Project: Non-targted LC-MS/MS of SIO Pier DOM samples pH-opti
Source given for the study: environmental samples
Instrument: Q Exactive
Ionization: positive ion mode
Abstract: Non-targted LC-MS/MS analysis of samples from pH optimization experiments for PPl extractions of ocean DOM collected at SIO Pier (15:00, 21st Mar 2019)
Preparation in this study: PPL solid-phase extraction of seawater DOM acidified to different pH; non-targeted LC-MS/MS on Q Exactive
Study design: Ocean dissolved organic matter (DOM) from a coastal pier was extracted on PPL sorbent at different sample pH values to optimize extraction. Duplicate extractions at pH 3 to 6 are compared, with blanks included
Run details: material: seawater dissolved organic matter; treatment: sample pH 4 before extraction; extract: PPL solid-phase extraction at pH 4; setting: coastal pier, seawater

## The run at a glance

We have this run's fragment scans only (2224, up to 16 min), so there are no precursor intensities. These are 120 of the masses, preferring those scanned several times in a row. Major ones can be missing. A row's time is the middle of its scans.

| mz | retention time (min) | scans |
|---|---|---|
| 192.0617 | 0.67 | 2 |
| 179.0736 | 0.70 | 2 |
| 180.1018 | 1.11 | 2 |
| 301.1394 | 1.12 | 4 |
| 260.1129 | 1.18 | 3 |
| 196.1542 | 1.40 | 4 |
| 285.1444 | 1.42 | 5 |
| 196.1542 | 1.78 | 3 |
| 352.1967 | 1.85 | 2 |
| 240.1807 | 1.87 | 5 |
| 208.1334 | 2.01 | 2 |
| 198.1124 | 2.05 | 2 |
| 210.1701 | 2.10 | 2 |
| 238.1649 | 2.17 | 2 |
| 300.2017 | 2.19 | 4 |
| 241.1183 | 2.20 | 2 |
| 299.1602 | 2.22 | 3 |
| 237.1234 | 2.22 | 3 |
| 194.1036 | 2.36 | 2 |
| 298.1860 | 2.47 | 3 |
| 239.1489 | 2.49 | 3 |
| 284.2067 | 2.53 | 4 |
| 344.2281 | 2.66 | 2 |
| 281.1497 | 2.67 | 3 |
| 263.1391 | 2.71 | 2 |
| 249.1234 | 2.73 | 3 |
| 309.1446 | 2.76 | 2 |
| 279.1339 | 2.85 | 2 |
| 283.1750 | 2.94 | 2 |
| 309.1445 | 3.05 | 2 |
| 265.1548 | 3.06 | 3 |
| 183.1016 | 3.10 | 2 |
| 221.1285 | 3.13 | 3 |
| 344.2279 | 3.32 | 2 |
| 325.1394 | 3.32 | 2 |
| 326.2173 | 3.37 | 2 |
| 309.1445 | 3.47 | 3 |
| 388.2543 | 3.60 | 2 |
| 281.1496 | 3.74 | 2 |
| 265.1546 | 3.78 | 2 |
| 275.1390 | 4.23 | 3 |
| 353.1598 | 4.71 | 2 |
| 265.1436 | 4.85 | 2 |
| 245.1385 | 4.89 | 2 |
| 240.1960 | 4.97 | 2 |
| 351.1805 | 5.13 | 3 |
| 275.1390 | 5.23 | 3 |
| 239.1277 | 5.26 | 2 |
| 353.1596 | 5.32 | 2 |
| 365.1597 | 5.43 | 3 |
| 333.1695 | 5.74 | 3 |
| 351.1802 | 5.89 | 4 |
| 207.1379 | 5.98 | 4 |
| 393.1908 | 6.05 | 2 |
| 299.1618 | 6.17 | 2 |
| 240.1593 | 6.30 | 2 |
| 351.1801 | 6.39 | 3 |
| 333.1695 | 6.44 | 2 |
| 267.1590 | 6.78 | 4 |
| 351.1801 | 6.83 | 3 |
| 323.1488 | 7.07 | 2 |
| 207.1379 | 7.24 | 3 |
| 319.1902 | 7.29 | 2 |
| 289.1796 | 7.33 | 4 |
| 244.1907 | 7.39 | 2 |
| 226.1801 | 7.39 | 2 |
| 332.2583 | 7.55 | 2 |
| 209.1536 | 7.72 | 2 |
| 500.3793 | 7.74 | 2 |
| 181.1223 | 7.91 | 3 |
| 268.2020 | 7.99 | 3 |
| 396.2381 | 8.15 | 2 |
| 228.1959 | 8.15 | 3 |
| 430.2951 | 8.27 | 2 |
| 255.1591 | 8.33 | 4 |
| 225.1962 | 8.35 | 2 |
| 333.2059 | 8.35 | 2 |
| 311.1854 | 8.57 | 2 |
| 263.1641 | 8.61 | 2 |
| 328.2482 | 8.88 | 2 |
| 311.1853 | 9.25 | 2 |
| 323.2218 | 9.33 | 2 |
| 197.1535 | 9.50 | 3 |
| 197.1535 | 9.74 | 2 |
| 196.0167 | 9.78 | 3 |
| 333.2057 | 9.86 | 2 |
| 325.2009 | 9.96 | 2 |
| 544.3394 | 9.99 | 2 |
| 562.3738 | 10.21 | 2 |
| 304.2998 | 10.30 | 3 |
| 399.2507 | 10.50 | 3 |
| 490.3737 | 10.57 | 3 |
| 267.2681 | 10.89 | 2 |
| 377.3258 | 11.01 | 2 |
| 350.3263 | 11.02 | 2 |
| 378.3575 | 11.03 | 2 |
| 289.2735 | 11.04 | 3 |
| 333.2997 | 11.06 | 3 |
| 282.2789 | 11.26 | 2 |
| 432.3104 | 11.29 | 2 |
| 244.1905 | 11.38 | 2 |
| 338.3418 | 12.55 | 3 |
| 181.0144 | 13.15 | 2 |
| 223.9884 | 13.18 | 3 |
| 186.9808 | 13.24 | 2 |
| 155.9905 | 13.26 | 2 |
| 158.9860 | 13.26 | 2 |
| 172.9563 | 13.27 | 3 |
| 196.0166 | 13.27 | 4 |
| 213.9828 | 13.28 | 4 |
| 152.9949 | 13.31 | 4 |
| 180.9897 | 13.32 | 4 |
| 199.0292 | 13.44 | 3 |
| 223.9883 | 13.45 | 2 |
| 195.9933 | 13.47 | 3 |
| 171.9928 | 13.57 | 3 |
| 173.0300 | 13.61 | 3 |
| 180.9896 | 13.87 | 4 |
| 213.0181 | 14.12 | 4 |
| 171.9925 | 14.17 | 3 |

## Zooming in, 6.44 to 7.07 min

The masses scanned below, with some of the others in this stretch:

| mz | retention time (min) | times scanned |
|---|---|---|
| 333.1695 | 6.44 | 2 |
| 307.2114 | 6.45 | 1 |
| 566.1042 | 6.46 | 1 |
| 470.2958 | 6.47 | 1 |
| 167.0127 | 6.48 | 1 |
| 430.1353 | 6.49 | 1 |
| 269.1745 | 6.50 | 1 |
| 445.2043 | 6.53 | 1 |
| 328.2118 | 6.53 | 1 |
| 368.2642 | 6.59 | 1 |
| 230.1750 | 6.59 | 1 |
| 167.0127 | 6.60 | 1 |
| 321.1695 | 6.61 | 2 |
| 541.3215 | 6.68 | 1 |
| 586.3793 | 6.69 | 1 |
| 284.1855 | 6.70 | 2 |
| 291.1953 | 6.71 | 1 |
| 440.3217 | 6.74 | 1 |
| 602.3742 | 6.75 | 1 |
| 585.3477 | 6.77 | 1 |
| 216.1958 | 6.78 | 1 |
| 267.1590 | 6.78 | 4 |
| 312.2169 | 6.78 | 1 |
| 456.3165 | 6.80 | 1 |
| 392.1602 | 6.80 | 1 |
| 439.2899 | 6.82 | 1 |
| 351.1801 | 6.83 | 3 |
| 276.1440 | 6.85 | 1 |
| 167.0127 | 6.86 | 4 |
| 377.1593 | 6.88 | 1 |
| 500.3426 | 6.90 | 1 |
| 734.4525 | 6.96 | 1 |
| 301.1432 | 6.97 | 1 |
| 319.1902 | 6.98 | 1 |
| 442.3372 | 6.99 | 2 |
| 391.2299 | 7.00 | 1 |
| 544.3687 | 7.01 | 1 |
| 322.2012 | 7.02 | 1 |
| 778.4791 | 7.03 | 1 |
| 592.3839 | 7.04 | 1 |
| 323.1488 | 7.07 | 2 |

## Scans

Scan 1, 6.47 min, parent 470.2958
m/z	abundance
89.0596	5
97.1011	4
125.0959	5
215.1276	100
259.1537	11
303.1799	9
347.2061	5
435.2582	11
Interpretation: C21H44NO10+; most likely C21H40O10 as [M+NH4]+. No structure assigned. (p = 0.98).
Peaks: 89.0596 C4H9O2+; 125.0959 C8H13O+; 215.1276 C11H19O4+; 435.2582 C21H39O9+
Candidates for C21H40O10 [M+NH4]+, with the chance of each: O=C(O)CCCCCCCC(=O)OCCOCCOCCOCCOCCOCCO (in silico) (21%); not listed (79%)

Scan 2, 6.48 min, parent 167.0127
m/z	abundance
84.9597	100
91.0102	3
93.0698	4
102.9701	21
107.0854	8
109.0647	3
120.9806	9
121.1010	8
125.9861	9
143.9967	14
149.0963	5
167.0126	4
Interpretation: Likely inorganic or metal-containing ion. (p = 0.80)

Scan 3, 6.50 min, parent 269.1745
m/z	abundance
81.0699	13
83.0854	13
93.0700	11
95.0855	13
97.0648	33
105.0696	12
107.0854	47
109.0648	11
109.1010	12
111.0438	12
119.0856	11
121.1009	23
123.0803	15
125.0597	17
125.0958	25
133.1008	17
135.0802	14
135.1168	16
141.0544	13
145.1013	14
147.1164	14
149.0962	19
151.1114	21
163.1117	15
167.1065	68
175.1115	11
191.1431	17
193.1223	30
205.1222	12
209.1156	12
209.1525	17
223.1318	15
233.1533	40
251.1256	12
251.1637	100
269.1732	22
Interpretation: Composition C15H25O4+; not identified further. (p = 1.00).
Peaks: 81.0699 C6H9+; 83.0854 C6H11+; 93.0700 C7H9+; 95.0855 C7H11+; 97.0648 C6H9O+; 105.0696 C8H9+; 107.0854 C8H11+; 109.0648 C7H9O+; 109.1010 C8H13+; 111.0438 C6H7O2+; 119.0856 C9H11+; 121.1009 C9H13+; 123.0803 C8H11O+; 125.0597 C7H9O2+; 125.0958 C8H13O+; 133.1008 C10H13+; 135.0802 C9H11O+; 135.1168 C10H15+; 141.0544 C7H9O3+; 145.1013 C11H13+; 147.1164 C11H15+; 149.0962 C10H13O+; 151.1114 C10H15O+; 163.1117 C11H15O+; 167.1065 C10H15O2+; 175.1115 C12H15O+; 191.1431 C13H19O+; 193.1223 C12H17O2+; 205.1222 C13H17O2+; 209.1525 C13H21O2+; 223.1318 C13H19O3+; 233.1533 C15H21O2+; 251.1637 C15H23O3+; 269.1732 precursor

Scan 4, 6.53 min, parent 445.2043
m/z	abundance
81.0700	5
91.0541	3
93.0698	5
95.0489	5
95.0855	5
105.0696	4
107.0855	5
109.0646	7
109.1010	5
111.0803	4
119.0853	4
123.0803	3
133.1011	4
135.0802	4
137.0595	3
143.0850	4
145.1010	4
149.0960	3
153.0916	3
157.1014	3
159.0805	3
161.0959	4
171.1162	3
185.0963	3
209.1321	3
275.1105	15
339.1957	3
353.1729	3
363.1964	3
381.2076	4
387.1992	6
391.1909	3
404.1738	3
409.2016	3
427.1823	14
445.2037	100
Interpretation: Small ions: 171.1162 C13H15+, 157.1014 C12H13+, 149.0960 C10H13O+, 145.1010 C11H13+, 143.0850 C11H11+, 137.0595 C8H9O2+, 135.0802 C9H11O+, 133.1011 C10H13+, 123.0803 C8H11O+, 119.0853 C9H11+, 111.0803 C7H11O+, 109.1010 C8H13+, 109.0646 C7H9O+, 107.0855 C8H11+, 105.0696 C8H9+, 95.0855 C7H11+, 95.0489 C6H7O+, 93.0698 C7H9+, 91.0541 C7H7+, 81.0700 C6H9+.

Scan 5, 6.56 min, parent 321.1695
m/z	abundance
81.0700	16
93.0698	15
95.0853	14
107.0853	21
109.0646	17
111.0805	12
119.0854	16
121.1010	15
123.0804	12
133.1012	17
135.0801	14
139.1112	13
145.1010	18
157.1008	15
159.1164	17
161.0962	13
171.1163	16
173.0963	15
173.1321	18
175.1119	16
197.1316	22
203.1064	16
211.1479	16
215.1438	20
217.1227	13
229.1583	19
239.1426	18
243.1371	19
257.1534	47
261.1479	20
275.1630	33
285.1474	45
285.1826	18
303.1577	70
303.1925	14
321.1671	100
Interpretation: Losses from the precursor: H2O to 303.1577, 2 H2O to 285.1474, CH2O2 to 275.1630, CH2O2 + H2O to 257.1534. Small ions: 173.1321 C13H17+, 171.1163 C13H15+, 159.1164 C12H15+, 157.1008 C12H13+, 145.1010 C11H13+, 139.1112 C9H15O+, 135.0801 C9H11O+, 133.1012 C10H13+, 123.0804 C8H11O+, 121.1010 C9H13+, 119.0854 C9H11+, 111.0805 C7H11O+, 109.0646 C7H9O+, 107.0853 C8H11+, 95.0853 C7H11+, 93.0698 C7H9+, 81.0700 C6H9+.

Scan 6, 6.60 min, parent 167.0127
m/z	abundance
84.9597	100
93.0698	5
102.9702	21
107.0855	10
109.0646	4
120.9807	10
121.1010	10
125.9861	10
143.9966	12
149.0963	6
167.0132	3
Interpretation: Likely inorganic or metal-containing ion. (p = 0.80)

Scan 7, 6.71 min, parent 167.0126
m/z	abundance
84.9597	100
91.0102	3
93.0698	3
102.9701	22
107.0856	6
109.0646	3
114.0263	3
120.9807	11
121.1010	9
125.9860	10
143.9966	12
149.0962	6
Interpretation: Likely inorganic or metal-containing ion. (p = 0.80)

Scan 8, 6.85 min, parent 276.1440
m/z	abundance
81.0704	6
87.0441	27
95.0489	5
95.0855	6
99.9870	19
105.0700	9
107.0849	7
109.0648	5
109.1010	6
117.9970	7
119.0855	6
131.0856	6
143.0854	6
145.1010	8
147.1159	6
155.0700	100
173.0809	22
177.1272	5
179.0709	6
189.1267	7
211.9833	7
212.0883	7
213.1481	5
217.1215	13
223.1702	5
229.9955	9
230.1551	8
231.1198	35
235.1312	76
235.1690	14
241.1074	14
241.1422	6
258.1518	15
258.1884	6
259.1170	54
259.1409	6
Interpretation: Ion formula probably C12H22NO6+. (p = 0.69).
Peaks: 81.0704 C6H9+; 87.0441 C4H7O2+; 95.0489 C6H7O+; 95.0855 C7H11+; 105.0700 C8H9+; 107.0849 C8H11+; 109.0648 C7H9O+; 109.1010 C8H13+; 119.0855 C9H11+; 131.0856 C10H11+; 143.0854 C11H11+; 145.1010 C11H13+; 147.1159 C11H15+; 155.0700 C8H11O3+; 173.0809 C8H13O4+; 179.0709 C10H11O3+; 241.1074 C12H17O5+; 259.1170 C12H19O6+

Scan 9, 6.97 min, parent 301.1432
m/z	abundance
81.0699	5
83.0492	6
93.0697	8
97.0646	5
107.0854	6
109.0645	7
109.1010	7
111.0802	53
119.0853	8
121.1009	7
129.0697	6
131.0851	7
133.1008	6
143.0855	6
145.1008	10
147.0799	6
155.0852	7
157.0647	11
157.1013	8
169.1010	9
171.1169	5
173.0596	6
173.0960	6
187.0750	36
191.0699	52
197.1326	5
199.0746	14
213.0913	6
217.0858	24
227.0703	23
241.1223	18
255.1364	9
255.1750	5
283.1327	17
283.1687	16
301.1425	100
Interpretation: Composition C18H21O4+; not identified further. (p = 1.00).
Peaks: 81.0699 C6H9+; 83.0492 C5H7O+; 93.0697 C7H9+; 97.0646 C6H9O+; 107.0854 C8H11+; 109.0645 C7H9O+; 109.1010 C8H13+; 111.0802 C7H11O+; 119.0853 C9H11+; 121.1009 C9H13+; 129.0697 C10H9+; 131.0851 C10H11+; 133.1008 C10H13+; 143.0855 C11H11+; 145.1008 C11H13+; 147.0799 C10H11O+; 155.0852 C12H11+; 157.0647 C11H9O+; 157.1013 C12H13+; 169.1010 C13H13+; 171.1169 C13H15+; 173.0596 C11H9O2+; 173.0960 C12H13O+; 187.0750 C12H11O2+; 191.0699 C11H11O3+; 197.1326 C15H17+; 199.0746 C13H11O2+; 213.0913 C14H13O2+; 217.0858 C13H13O3+; 227.0703 C14H11O3+; 241.1223 C16H17O2+; 283.1327 C18H19O3+; 301.1425 precursor

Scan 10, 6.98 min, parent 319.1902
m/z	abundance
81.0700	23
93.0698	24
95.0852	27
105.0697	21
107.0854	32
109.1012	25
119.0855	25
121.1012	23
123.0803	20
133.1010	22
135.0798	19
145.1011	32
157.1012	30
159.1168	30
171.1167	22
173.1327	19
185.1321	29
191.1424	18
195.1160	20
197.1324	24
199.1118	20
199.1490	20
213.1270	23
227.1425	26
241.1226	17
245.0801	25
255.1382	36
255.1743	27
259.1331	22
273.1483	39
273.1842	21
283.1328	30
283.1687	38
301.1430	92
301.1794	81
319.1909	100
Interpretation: Composition C19H27O4+; not identified further. (p = 1.00).
Peaks: 81.0700 C6H9+; 93.0698 C7H9+; 95.0852 C7H11+; 105.0697 C8H9+; 107.0854 C8H11+; 109.1012 C8H13+; 119.0855 C9H11+; 121.1012 C9H13+; 123.0803 C8H11O+; 133.1010 C10H13+; 135.0798 C9H11O+; 145.1011 C11H13+; 157.1012 C12H13+; 159.1168 C12H15+; 171.1167 C13H15+; 173.1327 C13H17+; 185.1321 C14H17+; 191.1424 C13H19O+; 197.1324 C15H17+; 199.1118 C14H15O+; 199.1490 C15H19+; 213.1270 C15H17O+; 227.1425 C16H19O+; 241.1226 C16H17O2+; 255.1382 C17H19O2+; 255.1743 C18H23O+; 259.1331 C16H19O3+; 273.1483 C17H21O3+; 273.1842 C18H25O2+; 283.1687 C19H23O2+; 301.1794 C19H25O3+; 319.1909 precursor

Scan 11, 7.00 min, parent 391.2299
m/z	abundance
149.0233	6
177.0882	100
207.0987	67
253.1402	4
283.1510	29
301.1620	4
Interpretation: [M+H]+ of Hexa(methoxymethyl)melamine (C15H30N6O6); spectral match. COCN(COC)c1nc(N(COC)COC)nc(N(COC)COC)n1. (Organic nitrogen compounds / Organonitrogen compounds).
Peaks: 177.0882 C7H9N6+; 207.0987 C8H11N6O+; 253.1402 C9H21N2O6+; 301.1620 C11H21N6O4+

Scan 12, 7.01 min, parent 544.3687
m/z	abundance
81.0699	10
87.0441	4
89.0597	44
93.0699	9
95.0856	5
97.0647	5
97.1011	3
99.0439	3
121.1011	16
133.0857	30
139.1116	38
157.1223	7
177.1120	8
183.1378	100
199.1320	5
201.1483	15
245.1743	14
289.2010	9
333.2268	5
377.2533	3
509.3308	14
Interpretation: C25H54NO11+; most likely C25H50O11 as [M+NH4]+. No structure assigned. (p = 0.99).
Peaks: 81.0699 C6H9+; 89.0597 C4H9O2+; 93.0699 C7H9+; 95.0856 C7H11+; 97.0647 C6H9O+; 121.1011 C9H13+; 133.0857 C6H13O3+; 139.1116 C9H15O+; 157.1223 C9H17O2+; 177.1120 C8H17O4+; 183.1378 C11H19O2+; 199.1320 C11H19O3+; 201.1483 C11H21O3+; 245.1743 C13H25O4+; 289.2010 C15H29O5+; 509.3308 C25H49O10+

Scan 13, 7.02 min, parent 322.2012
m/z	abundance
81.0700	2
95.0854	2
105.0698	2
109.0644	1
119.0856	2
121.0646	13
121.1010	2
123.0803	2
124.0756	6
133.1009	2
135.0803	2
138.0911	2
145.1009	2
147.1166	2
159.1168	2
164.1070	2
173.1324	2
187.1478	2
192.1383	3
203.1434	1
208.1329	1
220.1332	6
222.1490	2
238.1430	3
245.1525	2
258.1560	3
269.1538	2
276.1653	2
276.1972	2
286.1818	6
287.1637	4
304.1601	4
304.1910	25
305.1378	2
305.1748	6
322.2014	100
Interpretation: Composition C18H28NO4+; not identified further. (p = 1.00).
Peaks: 81.0700 C6H9+; 95.0854 C7H11+; 105.0698 C8H9+; 109.0644 C7H9O+; 119.0856 C9H11+; 121.0646 C8H9O+; 121.1010 C9H13+; 123.0803 C8H11O+; 124.0756 C7H10NO+; 133.1009 C10H13+; 135.0803 C9H11O+; 138.0911 C8H12NO+; 145.1009 C11H13+; 147.1166 C11H15+; 159.1168 C12H15+; 164.1070 C10H14NO+; 173.1324 C13H17+; 187.1478 C14H19+; 192.1383 C12H18NO+; 203.1434 C14H19O+; 208.1329 C12H18NO2+; 220.1332 C13H18NO2+; 222.1490 C13H20NO2+; 238.1430 C13H20NO3+; 245.1525 C16H21O2+; 269.1538 C18H21O2+; 287.1637 C18H23O3+; 304.1910 C18H26NO3+; 305.1748 C18H25O4+; 322.2014 precursor

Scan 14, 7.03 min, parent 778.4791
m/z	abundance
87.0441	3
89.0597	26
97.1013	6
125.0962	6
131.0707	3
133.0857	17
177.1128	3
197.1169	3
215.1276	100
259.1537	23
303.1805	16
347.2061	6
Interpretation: C35H72NO17+; most likely C35H68O17 as [M+NH4]+. No structure assigned. (p = 0.99).
Peaks: 89.0597 C4H9O2+; 97.1013 C7H13+; 125.0962 C8H13O+; 133.0857 C6H13O3+; 215.1276 C11H19O4+; 259.1537 C13H23O5+; 303.1805 C15H27O6+; 347.2061 C17H31O7+
Candidates for C35H68O17 [M+NH4]+, with the chance of each: O=C(O)CCCCCCCC(=O)OCCOCCOCCOCCOCCOCCOCCOCCOCCOCCOCCOCCOCCO (in silico) (22%); not listed (78%)

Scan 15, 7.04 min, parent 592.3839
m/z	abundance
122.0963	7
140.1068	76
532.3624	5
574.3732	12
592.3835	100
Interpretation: Composition C33H54NO8+; not identified further. (p = 0.91).
Peaks: 122.0963 C8H12N+; 140.1068 C8H14NO+; 532.3624 C31H50NO6+; 574.3732 C33H52NO7+; 592.3835 precursor

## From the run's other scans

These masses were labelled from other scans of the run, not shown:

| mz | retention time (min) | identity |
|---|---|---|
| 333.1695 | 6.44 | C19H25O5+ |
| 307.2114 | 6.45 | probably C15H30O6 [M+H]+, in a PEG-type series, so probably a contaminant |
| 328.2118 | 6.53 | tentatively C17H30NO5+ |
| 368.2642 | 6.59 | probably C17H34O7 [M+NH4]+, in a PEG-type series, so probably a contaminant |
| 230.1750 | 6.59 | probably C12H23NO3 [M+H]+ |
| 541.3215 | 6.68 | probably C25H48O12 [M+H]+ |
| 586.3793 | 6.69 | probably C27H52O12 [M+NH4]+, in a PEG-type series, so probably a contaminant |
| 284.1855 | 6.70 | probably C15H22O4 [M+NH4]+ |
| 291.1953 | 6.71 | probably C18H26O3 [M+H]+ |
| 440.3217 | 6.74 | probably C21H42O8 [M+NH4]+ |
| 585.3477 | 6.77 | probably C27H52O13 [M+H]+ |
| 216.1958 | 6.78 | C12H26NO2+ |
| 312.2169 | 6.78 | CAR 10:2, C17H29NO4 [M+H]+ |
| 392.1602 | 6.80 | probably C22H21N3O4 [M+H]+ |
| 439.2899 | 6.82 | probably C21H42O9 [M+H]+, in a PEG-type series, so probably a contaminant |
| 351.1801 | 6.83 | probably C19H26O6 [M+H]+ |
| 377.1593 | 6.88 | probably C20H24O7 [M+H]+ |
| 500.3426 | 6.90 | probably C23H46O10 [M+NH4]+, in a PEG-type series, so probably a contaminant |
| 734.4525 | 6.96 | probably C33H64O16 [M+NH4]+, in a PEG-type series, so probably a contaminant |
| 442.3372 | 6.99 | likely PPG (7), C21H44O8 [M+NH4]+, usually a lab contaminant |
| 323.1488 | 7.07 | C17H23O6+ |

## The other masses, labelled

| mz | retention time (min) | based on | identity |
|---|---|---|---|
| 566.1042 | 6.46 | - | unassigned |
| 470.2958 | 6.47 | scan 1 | probably C21H40O10 [M+NH4]+, in a PEG-type series, so probably a contaminant |
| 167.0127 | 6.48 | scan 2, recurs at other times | probably an inorganic or metal-containing ion (perhaps background, or a peak's tail) |
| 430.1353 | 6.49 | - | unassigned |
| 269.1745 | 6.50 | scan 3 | C15H25O4+ |
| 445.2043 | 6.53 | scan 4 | unassigned |
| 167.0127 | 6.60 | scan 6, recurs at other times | probably an inorganic or metal-containing ion (perhaps background, or a peak's tail) |
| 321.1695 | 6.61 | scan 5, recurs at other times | unassigned (perhaps background, or a peak's tail) |
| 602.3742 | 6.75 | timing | probably [M+NH4]+ of the molecule that gives 585.3477 (C27H52O13) |
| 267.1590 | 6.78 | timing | probably [M+H]+ of the molecule that gives 284.1855 (C15H22O4) |
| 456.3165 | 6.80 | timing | probably [M+NH4]+ of the molecule that gives 439.2899 (C21H42O9), in a PEG-type series, so probably a contaminant |
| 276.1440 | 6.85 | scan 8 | tentatively C12H22NO6+ |
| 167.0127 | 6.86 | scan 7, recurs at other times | probably an inorganic or metal-containing ion (perhaps background, or a peak's tail) |
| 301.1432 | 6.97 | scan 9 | C18H21O4+ |
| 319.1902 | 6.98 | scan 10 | C19H27O4+ |
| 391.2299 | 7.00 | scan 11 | putatively Hexa(methoxymethyl)melamine, C15H30N6O6 [M+H]+, usually a lab contaminant |
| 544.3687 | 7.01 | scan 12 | probably C25H50O11 [M+NH4]+, in a PEG-type series, so probably a contaminant |
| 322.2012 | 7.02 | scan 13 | C18H28NO4+ |
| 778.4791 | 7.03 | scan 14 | probably C35H68O17 [M+NH4]+, in a PEG-type series, so probably a contaminant |
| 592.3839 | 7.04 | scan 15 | C33H54NO8+ |

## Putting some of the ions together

- At 6.70 min, 2 masses probably come from one molecule, C15H22O4: 284.1855 [M+NH4]+ and 267.1590 [M+H]+.
- At 6.77 min, 2 masses probably come from one molecule, C27H52O13: 585.3477 [M+H]+ and 602.3742 [M+NH4]+.
- At 6.82 min, 2 masses probably come from one molecule, C21H42O9, in a PEG-type series, so probably a contaminant: 439.2899 [M+H]+ and 456.3165 [M+NH4]+.